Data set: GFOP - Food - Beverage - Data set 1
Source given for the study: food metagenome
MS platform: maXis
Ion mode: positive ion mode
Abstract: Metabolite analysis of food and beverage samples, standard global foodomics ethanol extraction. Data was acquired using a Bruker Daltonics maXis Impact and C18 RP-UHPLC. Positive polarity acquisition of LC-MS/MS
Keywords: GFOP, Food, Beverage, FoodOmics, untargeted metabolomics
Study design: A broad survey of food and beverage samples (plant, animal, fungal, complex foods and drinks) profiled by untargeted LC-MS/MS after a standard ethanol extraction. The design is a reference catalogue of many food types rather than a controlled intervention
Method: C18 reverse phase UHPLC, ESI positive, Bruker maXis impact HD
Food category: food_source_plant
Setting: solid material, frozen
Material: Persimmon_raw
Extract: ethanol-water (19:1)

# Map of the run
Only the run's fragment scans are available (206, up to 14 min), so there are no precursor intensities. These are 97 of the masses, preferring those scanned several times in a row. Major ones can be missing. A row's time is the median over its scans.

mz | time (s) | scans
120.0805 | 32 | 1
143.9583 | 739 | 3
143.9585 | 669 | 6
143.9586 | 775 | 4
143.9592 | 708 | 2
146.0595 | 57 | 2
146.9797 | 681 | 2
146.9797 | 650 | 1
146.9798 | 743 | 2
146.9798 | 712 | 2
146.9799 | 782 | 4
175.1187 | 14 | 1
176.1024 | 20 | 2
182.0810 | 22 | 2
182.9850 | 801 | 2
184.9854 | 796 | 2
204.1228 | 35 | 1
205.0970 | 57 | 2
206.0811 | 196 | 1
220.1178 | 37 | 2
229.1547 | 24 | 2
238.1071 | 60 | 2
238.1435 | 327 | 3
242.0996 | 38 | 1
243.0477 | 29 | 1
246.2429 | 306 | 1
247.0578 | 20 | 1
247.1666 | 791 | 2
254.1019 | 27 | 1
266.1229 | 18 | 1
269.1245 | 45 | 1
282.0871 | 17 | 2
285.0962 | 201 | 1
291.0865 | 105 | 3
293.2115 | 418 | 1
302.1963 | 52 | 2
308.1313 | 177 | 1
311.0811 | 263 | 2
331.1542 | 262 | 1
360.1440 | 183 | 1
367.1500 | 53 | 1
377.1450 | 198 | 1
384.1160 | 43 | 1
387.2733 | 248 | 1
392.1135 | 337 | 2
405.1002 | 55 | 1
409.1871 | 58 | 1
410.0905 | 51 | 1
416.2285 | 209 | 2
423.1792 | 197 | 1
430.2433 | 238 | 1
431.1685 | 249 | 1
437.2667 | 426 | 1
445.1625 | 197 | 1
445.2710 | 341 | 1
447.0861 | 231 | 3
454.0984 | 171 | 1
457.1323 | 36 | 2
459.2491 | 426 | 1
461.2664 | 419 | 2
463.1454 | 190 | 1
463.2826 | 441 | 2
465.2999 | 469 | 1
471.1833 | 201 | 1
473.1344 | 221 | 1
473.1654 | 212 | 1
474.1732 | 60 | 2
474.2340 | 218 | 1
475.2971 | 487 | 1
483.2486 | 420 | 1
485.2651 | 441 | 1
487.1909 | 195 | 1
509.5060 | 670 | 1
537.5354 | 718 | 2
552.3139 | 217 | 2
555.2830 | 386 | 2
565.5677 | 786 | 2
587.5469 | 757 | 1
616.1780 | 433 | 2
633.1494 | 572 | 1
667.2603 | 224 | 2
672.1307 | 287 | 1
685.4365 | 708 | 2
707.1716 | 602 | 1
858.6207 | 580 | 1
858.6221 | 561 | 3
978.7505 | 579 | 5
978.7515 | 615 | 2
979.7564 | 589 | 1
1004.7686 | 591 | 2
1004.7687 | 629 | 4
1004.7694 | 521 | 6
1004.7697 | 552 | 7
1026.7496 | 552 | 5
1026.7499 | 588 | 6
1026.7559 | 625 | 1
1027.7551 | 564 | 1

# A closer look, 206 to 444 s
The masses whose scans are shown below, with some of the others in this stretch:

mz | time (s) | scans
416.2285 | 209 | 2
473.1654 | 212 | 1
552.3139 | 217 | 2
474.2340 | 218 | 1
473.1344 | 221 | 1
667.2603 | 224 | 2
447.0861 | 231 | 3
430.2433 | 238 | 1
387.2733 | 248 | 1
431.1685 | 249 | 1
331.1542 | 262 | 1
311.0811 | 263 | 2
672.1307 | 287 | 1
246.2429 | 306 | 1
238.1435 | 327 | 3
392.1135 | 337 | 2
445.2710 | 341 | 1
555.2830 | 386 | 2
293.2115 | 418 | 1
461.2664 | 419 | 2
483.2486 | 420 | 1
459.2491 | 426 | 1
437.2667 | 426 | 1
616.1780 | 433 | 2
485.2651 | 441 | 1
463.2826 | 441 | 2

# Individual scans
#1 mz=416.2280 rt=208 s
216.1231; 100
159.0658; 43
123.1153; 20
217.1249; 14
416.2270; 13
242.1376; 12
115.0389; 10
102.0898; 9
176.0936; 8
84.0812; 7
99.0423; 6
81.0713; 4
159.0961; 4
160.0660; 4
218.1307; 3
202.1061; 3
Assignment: C20H34NO8+; most likely C20H33NO8 as [M+H]+. No structure assigned. This scan alone may not settle the call.
Fragment ions:
  84.0812: C5H10N+
  115.0389: C5H7O3+
  216.1231: C10H18NO4+
  242.1376: C12H20NO4+
  416.2270: C20H34NO8+ precursor

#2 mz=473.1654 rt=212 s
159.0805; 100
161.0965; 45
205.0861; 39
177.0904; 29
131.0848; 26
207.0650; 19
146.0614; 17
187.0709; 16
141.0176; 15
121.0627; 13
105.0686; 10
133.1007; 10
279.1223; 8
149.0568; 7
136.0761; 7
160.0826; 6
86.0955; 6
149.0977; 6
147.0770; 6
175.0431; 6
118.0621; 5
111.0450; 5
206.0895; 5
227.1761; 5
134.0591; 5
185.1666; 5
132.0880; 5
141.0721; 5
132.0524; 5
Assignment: Best ion formula, uncertain: C21H29O12+.
Fragment ions:
  131.0848: C10H11+
  133.1007: C10H13+
  141.0176: C6H5O4+
  159.0805: C11H11O+
  161.0965: C11H13O+
  177.0904: C11H13O2+
  205.0861: C12H13O3+
  207.0650: C11H11O4+
  279.1223: C15H19O5+

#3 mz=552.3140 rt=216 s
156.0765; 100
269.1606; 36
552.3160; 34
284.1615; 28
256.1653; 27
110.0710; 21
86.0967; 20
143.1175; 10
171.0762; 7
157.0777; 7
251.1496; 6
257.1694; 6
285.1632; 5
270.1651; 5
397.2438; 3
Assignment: C25H42N7O7+; most likely C25H41N7O7 as [M+H]+. No structure assigned.
Fragment ions:
  86.0967: C5H12N+
  110.0710: C5H8N3+
  143.1175: C7H15N2O+
  156.0765: C6H10N3O2+
  171.0762: C7H11N2O3+
  251.1496: C12H19N4O2+
  256.1653: C12H22N3O3+
  269.1606: C12H21N4O3+
  284.1615: C14H18N7+
  552.3160: C25H42N7O7+ precursor

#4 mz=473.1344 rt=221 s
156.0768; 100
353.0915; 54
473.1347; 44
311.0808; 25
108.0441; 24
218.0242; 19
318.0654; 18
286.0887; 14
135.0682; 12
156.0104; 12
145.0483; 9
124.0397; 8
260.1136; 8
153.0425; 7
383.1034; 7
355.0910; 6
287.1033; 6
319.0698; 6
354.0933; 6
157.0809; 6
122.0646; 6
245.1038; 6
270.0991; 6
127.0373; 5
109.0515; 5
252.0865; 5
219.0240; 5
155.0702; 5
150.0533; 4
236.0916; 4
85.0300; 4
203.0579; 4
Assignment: C18H25N4O9S+; most likely C18H24N4O9S as [M+H]+. No structure assigned.
Fragment ions:
  108.0441: C6H6NO+
  109.0515: C4H5N4+
  124.0397: C6H6NO2+
  135.0682: C8H9NO+•
  145.0483: C6H9O4+
  155.0702: C8H11O3+
  156.0104: C6H6NO2S+
  156.0768: C6H10N3O2+
  219.0240: C6H7N2O7+
  236.0916: C12H14NO4+
  252.0865: C12H14NO5+
  286.0887: C16H16NO2S+
  311.0808: C12H15N4O4S+
  318.0654: C15H14N2O4S+•
  353.0915: C14H17N4O5S+
  355.0910: C10H19N4O8S+
  473.1347: C18H25N4O9S+ precursor
Structure candidates for C18H24N4O9S [M+H]+, most likely first:
  COc1cc(NS(=O)(=O)c2ccc(NC3OC(CO)C(O)C(O)C3O)cc2)nc(OC)n1 (in silico) 19%
  other 81%

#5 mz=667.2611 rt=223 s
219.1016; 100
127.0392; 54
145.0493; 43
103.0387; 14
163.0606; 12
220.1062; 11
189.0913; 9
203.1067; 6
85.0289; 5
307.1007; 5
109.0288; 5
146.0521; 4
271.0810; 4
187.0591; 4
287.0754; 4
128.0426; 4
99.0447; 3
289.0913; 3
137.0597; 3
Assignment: Composition C32H43O15+; not identified further.
Fragment ions:
  85.0289: C4H5O2+
  103.0387: C4H7O3+
  109.0288: C6H5O2+
  127.0392: C6H7O3+
  145.0493: C6H9O4+
  163.0606: C6H11O5+
  189.0913: C12H13O2+
  203.1067: C13H15O2+
  219.1016: C13H15O3+
  271.0810: C12H15O7+
  307.1007: C12H19O9+

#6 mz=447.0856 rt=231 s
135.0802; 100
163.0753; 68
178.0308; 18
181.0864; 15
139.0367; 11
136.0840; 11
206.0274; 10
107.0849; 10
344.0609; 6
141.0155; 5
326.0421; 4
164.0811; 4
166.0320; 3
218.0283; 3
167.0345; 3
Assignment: Low-mass fragments fit 135.0802 C9H11O+, 107.0849 C8H11+. No confident formula. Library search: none.

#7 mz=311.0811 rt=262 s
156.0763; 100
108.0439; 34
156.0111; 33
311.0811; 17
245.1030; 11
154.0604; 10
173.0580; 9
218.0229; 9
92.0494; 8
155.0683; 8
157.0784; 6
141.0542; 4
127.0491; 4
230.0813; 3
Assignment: Likely Sulfadimethoxine, COc1cc(NS(=O)(=O)c2ccc(N)cc2)nc(OC)n1 (C12H14N4O4S, [M+H]+).
Fragment ions:
  92.0494: C6H6N+
  108.0439: C6H6NO+
  154.0604: C6H8N3O2+
  156.0111: C6H6NO2S+
  156.0763: C6H10N3O2+
  218.0229: C6H8N3O4S+ loss of C6H7N
  245.1030: C12H13N4O2+ loss of H2O2S
  311.0811: C12H15N4O4S+ precursor
Structure candidates for C12H14N4O4S [M+H]+, most likely first:
  Sulfadimethoxine, COc1cc(NS(=O)(=O)c2ccc(N)cc2)nc(OC)n1 79%
  sulphamoprine, COc1cc(OC)nc(NS(=O)(=O)c2ccc(N)cc2)n1 9%
  Sulfadoxine, COc1ncnc(NS(=O)(=O)c2ccc(N)cc2)c1OC 5%
  other 7%

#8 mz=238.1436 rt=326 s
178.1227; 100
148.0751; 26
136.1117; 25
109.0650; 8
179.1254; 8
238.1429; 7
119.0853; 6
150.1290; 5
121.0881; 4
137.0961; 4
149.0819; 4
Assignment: C13H20NO3+; most likely C13H19NO3 as [M+H]+. No structure assigned.
Fragment ions:
  109.0650: C7H9O+
  119.0853: C9H11+
  136.1117: C9H14N+
  137.0961: C9H13O+
  148.0751: C9H10NO+ loss of C4H10O2
  178.1227: C11H16NO+ loss of C2H4O2
  238.1429: C13H20NO3+ precursor

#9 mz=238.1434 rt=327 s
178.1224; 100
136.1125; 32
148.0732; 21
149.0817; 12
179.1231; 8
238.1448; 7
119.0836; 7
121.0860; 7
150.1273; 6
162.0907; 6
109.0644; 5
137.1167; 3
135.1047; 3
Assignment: C13H20NO3+; most likely C13H19NO3 as [M+H]+. No structure assigned.
Fragment ions:
  109.0644: C7H9O+
  121.0860: C5H13O3+
  136.1125: C9H14N+
  150.1273: C10H16N+ loss of C3H4O3
  162.0907: C10H12NO+ loss of C3H8O2
  178.1224: C11H16NO+ loss of C2H4O2
  238.1448: C13H20NO3+ precursor

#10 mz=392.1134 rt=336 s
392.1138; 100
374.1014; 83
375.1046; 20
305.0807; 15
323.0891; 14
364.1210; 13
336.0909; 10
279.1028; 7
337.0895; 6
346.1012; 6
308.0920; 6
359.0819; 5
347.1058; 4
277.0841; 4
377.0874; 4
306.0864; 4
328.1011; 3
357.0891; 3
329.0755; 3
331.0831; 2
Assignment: Best ion formula, uncertain: C22H18NO6+.
Fragment ions:
  277.0841: C18H13O3+
  305.0807: C19H13O4+ loss of C3H5NO2
  308.0920: C18H14NO4+ loss of C4H4O2
  323.0891: C19H15O5+ loss of C3H3NO
  374.1014: C22H16NO5+ loss of H2O
  392.1138: C22H18NO6+ precursor

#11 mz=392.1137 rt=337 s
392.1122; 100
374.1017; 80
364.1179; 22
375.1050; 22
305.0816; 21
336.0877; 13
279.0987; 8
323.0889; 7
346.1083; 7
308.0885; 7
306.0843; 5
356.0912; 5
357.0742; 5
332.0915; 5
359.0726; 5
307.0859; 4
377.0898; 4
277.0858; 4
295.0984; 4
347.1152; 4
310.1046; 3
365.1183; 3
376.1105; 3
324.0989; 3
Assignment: Best ion formula, uncertain: C22H18NO6+.
Fragment ions:
  277.0858: C18H13O3+
  332.0915: C20H14NO4+ loss of C2H4O2
  356.0912: C22H14NO4+ loss of 2 H2O
  357.0742: C22H13O5+ loss of H2O + NH3
  364.1179: C21H18NO5+ loss of CO
  374.1017: C22H16NO5+ loss of H2O
  392.1122: C22H18NO6+ precursor

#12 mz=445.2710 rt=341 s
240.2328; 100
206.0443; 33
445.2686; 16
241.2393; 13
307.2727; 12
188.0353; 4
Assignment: Best ion formula, uncertain: C20H42N2NaO5S+.

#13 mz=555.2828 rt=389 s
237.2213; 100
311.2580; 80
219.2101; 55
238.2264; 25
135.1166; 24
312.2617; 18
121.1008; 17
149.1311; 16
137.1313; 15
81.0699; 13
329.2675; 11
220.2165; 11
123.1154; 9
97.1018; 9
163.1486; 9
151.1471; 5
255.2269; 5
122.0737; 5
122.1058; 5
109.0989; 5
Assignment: A weak lead: SQMG 16:1, C25H46O11S, [M+H]+.
Fragment ions:
  81.0699: C6H9+
  97.1018: C7H13+
  121.1008: C9H13+
  135.1166: C10H15+
  137.1313: C10H17+
  149.1311: C11H17+
  151.1471: C11H19+
  163.1486: C12H19+
  219.2101: C16H27+
  237.2213: C16H29O+
  311.2580: C19H35O3+
  329.2675: C19H37O4+

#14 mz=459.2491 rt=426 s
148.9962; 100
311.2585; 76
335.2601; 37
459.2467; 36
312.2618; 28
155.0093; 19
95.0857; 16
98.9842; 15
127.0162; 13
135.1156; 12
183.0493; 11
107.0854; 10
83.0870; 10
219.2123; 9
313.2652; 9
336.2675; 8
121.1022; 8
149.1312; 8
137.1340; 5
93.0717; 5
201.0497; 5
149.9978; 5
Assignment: C21H41NaO7P+; most likely C21H41O7P as [M+Na]+. No structure assigned. Class: Glycerophospholipids. Another ion of the same compound would help confirm this.
Fragment ions:
  95.0857: C7H11+
  107.0854: C8H11+
  135.1156: C10H15+
  148.9962: C2H7NaO4P+
  149.1312: C11H17+
  311.2585: C19H35O3+
  459.2467: C21H41NaO7P+ precursor

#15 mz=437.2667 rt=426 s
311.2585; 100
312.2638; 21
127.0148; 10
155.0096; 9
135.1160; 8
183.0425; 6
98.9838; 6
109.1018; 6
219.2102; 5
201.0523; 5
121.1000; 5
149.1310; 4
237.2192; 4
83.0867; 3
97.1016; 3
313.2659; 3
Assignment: Elutes with scan 14, and together they fit one molecule, C21H41O7P, as [M+Na]+ there and [M+H]+ here. The ion is then C21H42O7P+.
Fragment ions:
  98.9838: H4O4P+
  109.1018: C8H13+
  121.1000: C9H13+
  127.0148: C2H8O4P+
  135.1160: C10H15+
  155.0096: C3H8O5P+
  201.0523: C5H14O6P+
  219.2102: C16H27+
  311.2585: C19H35O3+
Structure candidates for C21H41O7P [M+H]+, most likely first:
  CCCCCCC=CCCCCCCCC(=O)OCC(O)COP(=O)(O)OCC (in silico) 19%
  other 81%

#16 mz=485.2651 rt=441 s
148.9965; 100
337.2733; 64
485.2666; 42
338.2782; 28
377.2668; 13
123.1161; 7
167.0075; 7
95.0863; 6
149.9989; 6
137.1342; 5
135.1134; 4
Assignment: [M+Na]+ of C23H43O7P; a weak lead is CCCCCC=CCC=CCCCCCCCC(=O)OCC(O)COP(=O)(O)OCC or something close to it. Class: Glycerophospholipids.
Fragment ions:
  123.1161: C9H15+
  148.9965: C2H7NaO4P+
  167.0075: C2H9NaO5P+
  337.2733: C21H37O3+
  485.2666: C23H43NaO7P+ precursor
Structure candidates for C23H43O7P [M+Na]+, most likely first:
  CCCCCC=CCC=CCCCCCCCC(=O)OCC(O)COP(=O)(O)OCC 35%
  CCCCCC=CCC=CCCCCCCCC(=O)OCC(O)COP(=O)(OC)OC (in silico) 7%
  other 58%

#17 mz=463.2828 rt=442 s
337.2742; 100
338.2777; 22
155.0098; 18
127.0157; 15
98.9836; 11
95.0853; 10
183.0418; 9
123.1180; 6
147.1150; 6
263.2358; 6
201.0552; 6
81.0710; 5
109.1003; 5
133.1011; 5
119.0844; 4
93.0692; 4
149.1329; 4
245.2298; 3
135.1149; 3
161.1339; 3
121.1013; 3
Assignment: Appears at about the same time as scan 16, and the two masses fit one molecule, C23H43O7P, as [M+Na]+ there and [M+H]+ here. [M+H]+ of C23H43O7P; a weak lead is CCCCCC=CCC=CCCCCCCCC(=O)OCC(O)COP(=O)(O)OCC or something close to it.
Fragment ions:
  95.0853: C7H11+
  98.9836: H4O4P+
  109.1003: C8H13+
  119.0844: C9H11+
  127.0157: C2H8O4P+
  133.1011: C10H13+
  155.0098: C3H8O5P+
  183.0418: C5H12O5P+
  263.2358: C18H31O+
  337.2742: C21H37O3+
Structure candidates for C23H43O7P [M+H]+, most likely first:
  CCCCCC=CCC=CCCCCCCCC(=O)OCC(O)COP(=O)(O)OCC 41%
  CCCCCC=CCC=CCCCCCCCC(=O)OC(CO)COP(=O)(O)OCC (in silico) 5%
  other 54%

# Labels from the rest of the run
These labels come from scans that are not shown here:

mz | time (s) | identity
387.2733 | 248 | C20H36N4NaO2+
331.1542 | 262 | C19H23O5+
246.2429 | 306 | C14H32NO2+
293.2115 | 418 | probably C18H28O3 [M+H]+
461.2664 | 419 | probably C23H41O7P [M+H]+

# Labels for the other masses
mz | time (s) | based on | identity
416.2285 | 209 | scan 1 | probably C20H33NO8 [M+H]+
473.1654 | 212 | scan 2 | tentatively C21H29O12+
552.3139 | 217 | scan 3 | probably C25H41N7O7 [M+H]+
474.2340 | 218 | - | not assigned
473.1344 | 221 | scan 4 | probably C18H24N4O9S [M+H]+
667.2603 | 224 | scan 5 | C32H43O15+
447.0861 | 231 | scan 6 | not assigned
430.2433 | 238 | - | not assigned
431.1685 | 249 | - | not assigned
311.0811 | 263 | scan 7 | likely Sulfadimethoxine, C12H14N4O4S [M+H]+, often an added standard
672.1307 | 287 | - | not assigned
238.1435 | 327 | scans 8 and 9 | probably C13H19NO3 [M+H]+
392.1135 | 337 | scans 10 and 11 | tentatively C22H18NO6+
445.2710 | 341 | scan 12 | tentatively C20H42N2NaO5S+
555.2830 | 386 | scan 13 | tentatively SQMG 16:1, C25H46O11S [M+H]+
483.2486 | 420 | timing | probably [M+Na]+ of the molecule that gives 461.2664 (C23H41O7P)
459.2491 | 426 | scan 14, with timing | probably [M+Na]+ of the molecule that gives 437.2667 (C21H41O7P)
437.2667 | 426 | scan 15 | probably C21H41O7P [M+H]+
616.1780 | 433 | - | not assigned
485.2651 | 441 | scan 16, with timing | probably [M+Na]+ of the molecule that gives 463.2826 (tentatively CCCCCC=CCC=CCCCCCCCC(=O)OCC(O)COP(=O)(O)OCC or an isomer)
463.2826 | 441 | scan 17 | tentatively CCCCCC=CCC=CCCCCCCCC(=O)OCC(O)COP(=O)(O)OCC or an isomer, C23H43O7P [M+H]+

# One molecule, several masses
- At 419 s, 2 masses probably come from one molecule, C23H41O7P: 461.2664 [M+H]+ and 483.2486 [M+Na]+.
- At 426 s, 2 masses probably come from one molecule, C21H41O7P: 437.2667 [M+H]+ and 459.2491 [M+Na]+.
- At 441 s, 2 masses probably come from one molecule, tentatively CCCCCC=CCC=CCCCCCCCC(=O)OCC(O)COP(=O)(O)OCC or an isomer (C23H43O7P): 463.2826 [M+H]+ and 485.2651 [M+Na]+.